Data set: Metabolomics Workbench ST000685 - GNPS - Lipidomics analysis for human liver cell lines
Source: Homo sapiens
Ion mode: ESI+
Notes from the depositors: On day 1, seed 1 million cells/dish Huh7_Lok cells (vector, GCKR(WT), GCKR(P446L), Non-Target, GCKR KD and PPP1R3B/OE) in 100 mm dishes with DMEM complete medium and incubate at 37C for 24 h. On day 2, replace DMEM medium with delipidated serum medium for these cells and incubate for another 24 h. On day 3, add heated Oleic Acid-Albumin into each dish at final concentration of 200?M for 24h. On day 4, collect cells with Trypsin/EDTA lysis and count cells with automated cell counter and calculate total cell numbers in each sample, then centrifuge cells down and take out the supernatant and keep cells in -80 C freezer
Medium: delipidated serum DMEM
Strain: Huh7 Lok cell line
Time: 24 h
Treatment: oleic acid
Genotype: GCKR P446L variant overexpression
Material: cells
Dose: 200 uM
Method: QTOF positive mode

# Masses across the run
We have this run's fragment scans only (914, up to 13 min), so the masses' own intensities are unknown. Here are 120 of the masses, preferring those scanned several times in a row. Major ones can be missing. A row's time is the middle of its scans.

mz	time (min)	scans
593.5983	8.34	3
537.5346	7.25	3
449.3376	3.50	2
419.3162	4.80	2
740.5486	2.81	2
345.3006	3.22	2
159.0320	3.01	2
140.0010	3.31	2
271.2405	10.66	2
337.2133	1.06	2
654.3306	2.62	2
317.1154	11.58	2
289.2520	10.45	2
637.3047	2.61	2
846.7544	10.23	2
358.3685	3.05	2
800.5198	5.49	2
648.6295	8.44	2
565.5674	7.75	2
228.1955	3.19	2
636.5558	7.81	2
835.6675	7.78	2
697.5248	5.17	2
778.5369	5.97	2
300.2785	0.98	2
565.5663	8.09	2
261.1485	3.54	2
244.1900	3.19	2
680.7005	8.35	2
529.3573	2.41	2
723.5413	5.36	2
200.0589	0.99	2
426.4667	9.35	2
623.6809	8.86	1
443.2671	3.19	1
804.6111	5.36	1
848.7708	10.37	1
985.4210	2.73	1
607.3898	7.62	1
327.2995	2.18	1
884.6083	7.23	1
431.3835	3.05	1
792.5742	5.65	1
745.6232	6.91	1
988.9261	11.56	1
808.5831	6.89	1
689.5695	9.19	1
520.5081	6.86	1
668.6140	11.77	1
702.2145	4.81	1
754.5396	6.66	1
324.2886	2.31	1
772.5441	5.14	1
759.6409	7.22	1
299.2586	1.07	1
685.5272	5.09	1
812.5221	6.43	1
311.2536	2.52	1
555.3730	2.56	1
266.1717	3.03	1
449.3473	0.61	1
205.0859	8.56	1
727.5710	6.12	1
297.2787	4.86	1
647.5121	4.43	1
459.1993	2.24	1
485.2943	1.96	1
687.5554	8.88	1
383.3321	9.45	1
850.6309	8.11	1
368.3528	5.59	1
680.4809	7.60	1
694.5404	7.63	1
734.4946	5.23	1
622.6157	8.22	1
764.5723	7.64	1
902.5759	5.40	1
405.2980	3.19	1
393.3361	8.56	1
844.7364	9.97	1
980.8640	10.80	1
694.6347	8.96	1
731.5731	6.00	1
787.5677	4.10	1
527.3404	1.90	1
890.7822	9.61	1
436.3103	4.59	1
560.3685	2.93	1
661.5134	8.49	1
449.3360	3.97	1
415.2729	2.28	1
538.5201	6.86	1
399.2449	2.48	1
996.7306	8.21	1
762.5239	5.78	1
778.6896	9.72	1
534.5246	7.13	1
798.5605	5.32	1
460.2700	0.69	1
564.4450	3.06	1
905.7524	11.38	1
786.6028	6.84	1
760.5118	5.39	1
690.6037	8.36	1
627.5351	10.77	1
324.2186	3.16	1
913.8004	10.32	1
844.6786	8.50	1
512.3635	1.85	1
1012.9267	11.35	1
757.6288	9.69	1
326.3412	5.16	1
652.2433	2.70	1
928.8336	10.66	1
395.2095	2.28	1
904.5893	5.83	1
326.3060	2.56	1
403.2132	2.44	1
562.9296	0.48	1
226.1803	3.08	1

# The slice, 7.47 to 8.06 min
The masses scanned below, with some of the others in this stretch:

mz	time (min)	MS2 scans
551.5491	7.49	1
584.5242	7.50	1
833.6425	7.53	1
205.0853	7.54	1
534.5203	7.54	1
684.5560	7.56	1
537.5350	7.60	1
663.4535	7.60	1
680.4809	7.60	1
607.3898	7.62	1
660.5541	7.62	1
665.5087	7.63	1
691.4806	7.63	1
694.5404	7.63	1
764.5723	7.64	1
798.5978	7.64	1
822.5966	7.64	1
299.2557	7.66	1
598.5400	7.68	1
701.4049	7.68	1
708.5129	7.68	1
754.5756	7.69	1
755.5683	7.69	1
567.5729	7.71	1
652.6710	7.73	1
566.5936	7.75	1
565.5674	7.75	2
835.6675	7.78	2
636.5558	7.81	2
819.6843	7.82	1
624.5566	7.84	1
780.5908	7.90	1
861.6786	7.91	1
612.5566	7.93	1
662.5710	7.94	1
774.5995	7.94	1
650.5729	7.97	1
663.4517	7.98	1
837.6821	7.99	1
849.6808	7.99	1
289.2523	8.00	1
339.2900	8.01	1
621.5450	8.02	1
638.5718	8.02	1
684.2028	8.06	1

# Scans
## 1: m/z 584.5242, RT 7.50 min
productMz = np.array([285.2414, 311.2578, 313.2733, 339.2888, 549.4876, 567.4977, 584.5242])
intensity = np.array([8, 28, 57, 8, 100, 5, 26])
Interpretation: DG 16:0_16:1, C35H66O5, [M+NH4]+; diacylglycerol by its class-specific fragments. Chain lengths come from the fragments; sn-positions and double-bond positions are open.

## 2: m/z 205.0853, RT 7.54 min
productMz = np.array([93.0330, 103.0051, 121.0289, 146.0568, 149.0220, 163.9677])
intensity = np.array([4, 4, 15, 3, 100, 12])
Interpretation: Mass differences fit C4H8 to 149.0220. Fragment formulas: 149.0220 C8H5O3+, 121.0289 C7H5O2+. Likely Monobutyl phthalate, CCCCOC(=O)c1ccccc1C(=O)O or a close isomer (C12H14O4, [M+H-H2O]+). Estimated probability 0.82.
Possible structures for C12H14O4 [M+H-H2O]+ (probability): Monobutyl phthalate, CCCCOC(=O)c1ccccc1C(=O)O: 39%; something else: 61%

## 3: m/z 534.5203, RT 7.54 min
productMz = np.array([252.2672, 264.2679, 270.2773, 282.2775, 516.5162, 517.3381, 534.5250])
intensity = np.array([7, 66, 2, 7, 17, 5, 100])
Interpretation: Fragments: 264.2679 C18H34N+, 252.2672 C17H34N+. C35H68NO2+; most likely C35H69NO3 as [M+H-H2O]+. No structure assigned. Estimated probability 0.99. Class: Sphingolipids.

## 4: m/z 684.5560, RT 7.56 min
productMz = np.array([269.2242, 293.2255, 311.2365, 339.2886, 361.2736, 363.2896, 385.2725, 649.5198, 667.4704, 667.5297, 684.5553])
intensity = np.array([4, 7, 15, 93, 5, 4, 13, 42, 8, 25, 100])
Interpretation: Fragment formulas: 667.5297 C43H71O5+, 649.5198 C43H69O4+, 339.2886 C21H39O3+, 311.2365 C22H31O+. Fragments are those of a diacylglycerol. Mass fits DG 18:1_22:6, C43H70O5, as [M+NH4]+.

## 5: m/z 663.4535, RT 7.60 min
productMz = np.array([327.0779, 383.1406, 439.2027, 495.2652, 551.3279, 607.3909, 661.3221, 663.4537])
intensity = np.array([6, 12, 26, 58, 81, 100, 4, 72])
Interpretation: Losses: C4H8 (butene) to 607.3909. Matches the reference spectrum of Tris(2,4-di-tert-butylphenyl)phosphate. Formula C42H63O4P, ion [M+H]+, structure CC(C)(C)c1ccc(OP(=O)(Oc2ccc(C(C)(C)C)cc2C(C)(C)C)Oc2ccc(C(C)(C)C)cc2C(C)(C)C)c(C(C)(C)C)c1.

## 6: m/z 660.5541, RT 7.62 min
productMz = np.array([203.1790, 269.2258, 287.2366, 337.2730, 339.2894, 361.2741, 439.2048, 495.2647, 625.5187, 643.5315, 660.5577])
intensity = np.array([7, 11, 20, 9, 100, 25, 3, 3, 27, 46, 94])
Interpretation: Assigned ions: 643.5315 C41H71O5+, 625.5187 C41H69O4+, 361.2741 C23H37O3+, 339.2894 C21H39O3+. diacylglycerol; DG 18:1_20:4; C41H70O5; [M+NH4]+. Chain lengths come from the fragments; sn-positions and double-bond positions are open.

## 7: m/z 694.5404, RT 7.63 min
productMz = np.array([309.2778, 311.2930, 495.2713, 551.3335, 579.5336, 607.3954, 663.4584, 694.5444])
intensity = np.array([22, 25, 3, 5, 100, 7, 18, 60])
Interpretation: Fragment formulas: 311.2930 C20H39O2+, 309.2778 C20H37O2+. Ion formula C37H77NO8P+; adduct and structure open.

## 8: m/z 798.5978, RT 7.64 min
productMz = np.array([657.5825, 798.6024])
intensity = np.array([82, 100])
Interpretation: Level 3: PE 40:3 | C45H84NO8P | [M+H]+. Sum composition; the individual chains are not resolved.

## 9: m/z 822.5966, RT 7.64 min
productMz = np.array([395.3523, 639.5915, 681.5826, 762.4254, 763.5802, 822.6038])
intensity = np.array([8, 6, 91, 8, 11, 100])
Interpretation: Peaks explained: 681.5826 C45H77O4+, 395.3523 C25H47O3+. Lipid: PE 42:5 (C47H84NO8P, [M+H]+). Sum composition; the individual chains are not resolved.

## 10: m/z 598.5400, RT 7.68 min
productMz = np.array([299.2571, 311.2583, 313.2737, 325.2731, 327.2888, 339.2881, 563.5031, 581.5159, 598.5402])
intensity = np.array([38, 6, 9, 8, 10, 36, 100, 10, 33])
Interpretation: Assigned ions: 563.5031 C36H67O4+, 339.2881 C21H39O3+, 327.2888 C20H39O3+, 299.2571 C18H35O3+. Lipid: DG 15:0_18:1 (C36H68O5, [M+NH4]+). Chain lengths come from the fragments; sn-positions and double-bond positions are open.

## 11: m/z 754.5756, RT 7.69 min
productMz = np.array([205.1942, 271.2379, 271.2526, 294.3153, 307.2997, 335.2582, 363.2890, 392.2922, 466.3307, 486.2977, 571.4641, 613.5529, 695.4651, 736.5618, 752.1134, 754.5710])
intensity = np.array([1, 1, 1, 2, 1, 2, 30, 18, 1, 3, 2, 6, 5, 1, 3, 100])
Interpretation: Mass differences fit C2H8NO4P to 613.5529. Assigned product ions: 613.5529 C41H73O3+, 363.2890 C23H39O3+. A weak lead: PE O-38:4, C43H80NO7P, [M+H]+. Estimated probability 0.58.

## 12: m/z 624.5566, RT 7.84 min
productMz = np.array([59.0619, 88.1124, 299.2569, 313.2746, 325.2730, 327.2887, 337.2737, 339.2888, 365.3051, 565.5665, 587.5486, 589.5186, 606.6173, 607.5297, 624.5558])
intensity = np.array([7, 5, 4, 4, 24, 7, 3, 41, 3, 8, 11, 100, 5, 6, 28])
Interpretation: Assigned product ions: 589.5186 C38H69O4+, 339.2888 C21H39O3+, 325.2730 C20H37O3+. Lipid: DG 17:1_18:1 (C38H70O5, [M+NH4]+). Double-bond positions are not determined.

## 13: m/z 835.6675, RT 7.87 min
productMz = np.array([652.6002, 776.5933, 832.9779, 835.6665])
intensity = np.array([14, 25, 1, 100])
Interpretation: Mass differences fit C3H9N to 776.5933. Probably SM 42:2;O2, C47H93N2O6P, as [M+Na]+. Estimated probability 0.78.

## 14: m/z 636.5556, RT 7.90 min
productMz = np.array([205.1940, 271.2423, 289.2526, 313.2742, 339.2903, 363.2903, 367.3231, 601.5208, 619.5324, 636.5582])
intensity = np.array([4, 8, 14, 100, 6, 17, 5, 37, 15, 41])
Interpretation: Peaks explained: 601.5208 C39H69O4+, 363.2903 C23H39O3+, 313.2742 C19H37O3+. The fragments point to diacylglycerol: DG 16:0_20:3, C39H70O5, [M+NH4]+. Double-bond positions are not determined.

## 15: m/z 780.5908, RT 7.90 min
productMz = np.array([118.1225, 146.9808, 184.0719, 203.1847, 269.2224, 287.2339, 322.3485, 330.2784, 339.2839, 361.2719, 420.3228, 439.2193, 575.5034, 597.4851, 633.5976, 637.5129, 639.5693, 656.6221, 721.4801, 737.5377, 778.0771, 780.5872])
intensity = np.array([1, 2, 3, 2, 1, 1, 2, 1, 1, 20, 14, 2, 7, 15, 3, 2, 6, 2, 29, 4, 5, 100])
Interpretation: Mass differences fit C2H8NO4P to 639.5693. Fragment formulas: 639.5693 C43H75O3+, 575.5034 C37H67O4+, 361.2719 C23H37O3+, 184.0719 C5H15NO4P+, 118.1225 C6H16NO+. Ion formula C45H83NO7P+; adduct and structure open. Estimated probability 0.97. Class: Glycerophospholipids.

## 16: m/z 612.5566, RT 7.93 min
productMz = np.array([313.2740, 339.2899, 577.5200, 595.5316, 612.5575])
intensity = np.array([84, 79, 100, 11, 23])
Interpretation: Lipid: DG 16:0_18:1 (C37H70O5, [M+NH4]+).

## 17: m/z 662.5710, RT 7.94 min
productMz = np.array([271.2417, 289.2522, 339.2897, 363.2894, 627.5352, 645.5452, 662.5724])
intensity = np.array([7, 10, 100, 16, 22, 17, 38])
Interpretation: Fragment formulas: 627.5352 C41H71O4+, 339.2897 C21H39O3+. Fragments are those of a diacylglycerol. Mass fits DG 18:1_20:3, C41H72O5, as [M+NH4]+.

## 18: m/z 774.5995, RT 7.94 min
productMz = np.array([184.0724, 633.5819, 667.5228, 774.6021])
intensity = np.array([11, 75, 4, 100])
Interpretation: Fragments: 667.5228 C36H76O8P+, 633.5819 C41H77O4+, 184.0724 C5H15NO4P+. Ion formula C43H85NO8P+; adduct and structure open. Estimated probability 0.99.

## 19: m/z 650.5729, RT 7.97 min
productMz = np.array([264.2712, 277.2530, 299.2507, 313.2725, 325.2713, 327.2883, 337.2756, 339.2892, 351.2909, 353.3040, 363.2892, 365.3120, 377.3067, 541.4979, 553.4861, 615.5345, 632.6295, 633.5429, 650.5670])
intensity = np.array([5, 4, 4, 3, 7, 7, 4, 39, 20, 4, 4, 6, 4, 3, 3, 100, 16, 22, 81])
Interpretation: Assigned product ions: 633.5429 C40H73O5+, 615.5345 C40H71O4+, 353.3040 C22H41O3+, 339.2892 C21H39O3+, 327.2883 C20H39O3+, 325.2713 C20H37O3+. Fragments are those of a diacylglycerol. Mass fits DG 18:1_19:2, C40H72O5, as [M+NH4]+. Double-bond positions are not determined.

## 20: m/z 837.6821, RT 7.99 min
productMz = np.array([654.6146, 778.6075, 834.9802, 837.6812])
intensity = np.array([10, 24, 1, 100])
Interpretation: [M+Na]+ of SM 42:1;O2, C47H95N2O6P. Estimated probability 0.94.

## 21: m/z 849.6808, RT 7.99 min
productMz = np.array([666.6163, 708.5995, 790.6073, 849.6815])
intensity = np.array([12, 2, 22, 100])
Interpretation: [M+Na]+ of SM 43:2;O2, C48H95N2O6P. Estimated probability 0.96.

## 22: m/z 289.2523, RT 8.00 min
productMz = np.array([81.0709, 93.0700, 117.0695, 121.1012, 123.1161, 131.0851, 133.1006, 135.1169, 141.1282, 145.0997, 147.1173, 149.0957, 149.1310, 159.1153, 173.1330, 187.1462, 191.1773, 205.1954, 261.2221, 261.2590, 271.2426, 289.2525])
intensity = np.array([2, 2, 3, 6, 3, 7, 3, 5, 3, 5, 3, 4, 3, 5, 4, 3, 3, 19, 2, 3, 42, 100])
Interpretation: Ion formula C20H33O+; adduct and structure open. Estimated probability 1.00. Class: Fatty Acyls.

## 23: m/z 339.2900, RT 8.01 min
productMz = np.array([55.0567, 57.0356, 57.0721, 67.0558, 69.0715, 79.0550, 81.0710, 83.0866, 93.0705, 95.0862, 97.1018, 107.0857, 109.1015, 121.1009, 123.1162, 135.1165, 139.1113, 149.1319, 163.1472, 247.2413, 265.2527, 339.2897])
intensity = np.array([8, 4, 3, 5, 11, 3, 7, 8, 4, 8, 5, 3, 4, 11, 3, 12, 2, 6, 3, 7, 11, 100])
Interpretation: Assigned ions: 265.2527 C18H33O+, 135.1165 C10H15+, 121.1009 C9H13+, 95.0862 C7H11+. Ion formula C21H39O3+; adduct and structure open. Estimated probability 1.00. Class: Glycerolipids. May be an in-source fragment.

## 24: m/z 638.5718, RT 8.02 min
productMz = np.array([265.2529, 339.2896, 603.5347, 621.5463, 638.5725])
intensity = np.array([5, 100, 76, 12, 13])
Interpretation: Assigned product ions: 621.5463 C39H73O5+, 603.5347 C39H71O4+, 339.2896 C21H39O3+. diacylglycerol; DG 18:1_18:1; C39H72O5; [M+NH4]+.

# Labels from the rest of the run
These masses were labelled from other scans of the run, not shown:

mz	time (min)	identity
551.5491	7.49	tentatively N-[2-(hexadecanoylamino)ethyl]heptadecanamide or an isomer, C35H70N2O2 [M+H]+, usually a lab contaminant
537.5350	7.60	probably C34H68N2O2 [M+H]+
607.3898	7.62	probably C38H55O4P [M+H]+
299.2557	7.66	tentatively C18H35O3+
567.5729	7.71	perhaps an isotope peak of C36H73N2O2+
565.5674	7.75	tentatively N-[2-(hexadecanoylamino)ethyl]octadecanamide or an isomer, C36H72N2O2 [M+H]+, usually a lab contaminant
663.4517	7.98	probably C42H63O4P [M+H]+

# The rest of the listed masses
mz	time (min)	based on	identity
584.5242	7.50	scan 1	DG 16:0_16:1, C35H66O5 [M+NH4]+
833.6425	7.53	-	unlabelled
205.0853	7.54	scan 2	likely Monobutyl phthalate or an isomer, C12H14O4 [M+H-H2O]+, usually a lab contaminant
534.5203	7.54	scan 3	probably C35H69NO3 [M+H-H2O]+
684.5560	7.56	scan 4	DG 18:1_22:6, C43H70O5 [M+NH4]+
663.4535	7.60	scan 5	putatively Tris(2,4-di-tert-butylphenyl)phosphate, C42H63O4P [M+H]+, usually a lab contaminant
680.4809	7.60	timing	probably [M+NH4]+ of the molecule that gives 663.4535 (putatively Tris(2,4-di-tert-butylphenyl)phosphate), usually a lab contaminant
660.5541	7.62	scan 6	DG 18:1_20:4, C41H70O5 [M+NH4]+
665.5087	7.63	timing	probably [M+Na]+ of the molecule that gives 660.5541 (DG 18:1_20:4)
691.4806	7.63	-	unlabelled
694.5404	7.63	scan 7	probably C37H77NO8P+
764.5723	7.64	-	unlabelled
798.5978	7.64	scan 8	PE 40:3, C45H84NO8P [M+H]+
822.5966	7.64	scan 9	PE 42:5, C47H84NO8P [M+H]+
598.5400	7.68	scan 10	DG 15:0_18:1, C36H68O5 [M+NH4]+
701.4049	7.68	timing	probably [M+K]+ of the molecule that gives 663.4535 (putatively Tris(2,4-di-tert-butylphenyl)phosphate), usually a lab contaminant
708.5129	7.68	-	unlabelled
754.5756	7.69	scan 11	tentatively PE O-38:4, C43H80NO7P [M+H]+
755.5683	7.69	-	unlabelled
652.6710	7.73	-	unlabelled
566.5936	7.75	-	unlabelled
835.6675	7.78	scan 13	likely SM 42:2;O2, C47H93N2O6P [M+Na]+
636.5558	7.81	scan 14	DG 16:0_20:3, C39H70O5 [M+NH4]+
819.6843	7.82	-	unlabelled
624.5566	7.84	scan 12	DG 17:1_18:1, C38H70O5 [M+NH4]+
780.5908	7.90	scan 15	C45H83NO7P+
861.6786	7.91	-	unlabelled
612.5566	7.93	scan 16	DG 16:0_18:1, C37H70O5 [M+NH4]+
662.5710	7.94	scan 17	DG 18:1_20:3, C41H72O5 [M+NH4]+
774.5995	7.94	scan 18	C43H85NO8P+
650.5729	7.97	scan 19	DG 18:1_19:2, C40H72O5 [M+NH4]+
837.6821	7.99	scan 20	SM 42:1;O2, C47H95N2O6P [M+Na]+
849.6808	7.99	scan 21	SM 43:2;O2, C48H95N2O6P [M+Na]+
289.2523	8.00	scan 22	C20H33O+
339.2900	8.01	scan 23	C21H39O3+
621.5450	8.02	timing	probably [M+H]+ of the molecule that gives 638.5718 (DG 18:1_18:1)
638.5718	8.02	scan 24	DG 18:1_18:1, C39H72O5 [M+NH4]+
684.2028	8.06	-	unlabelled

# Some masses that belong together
- At 7.60 min, 3 masses probably come from one molecule, putatively Tris(2,4-di-tert-butylphenyl)phosphate (C42H63O4P), usually a lab contaminant: 663.4535 [M+H]+, 680.4809 [M+NH4]+ and 701.4049 [M+K]+.
- At 7.62 min, 2 masses probably come from one molecule, DG 18:1_20:4 (C41H70O5): 660.5541 [M+NH4]+ and 665.5087 [M+Na]+.
- At 8.02 min, 2 masses probably come from one molecule, DG 18:1_18:1 (C39H72O5): 638.5718 [M+NH4]+ and 621.5450 [M+H]+.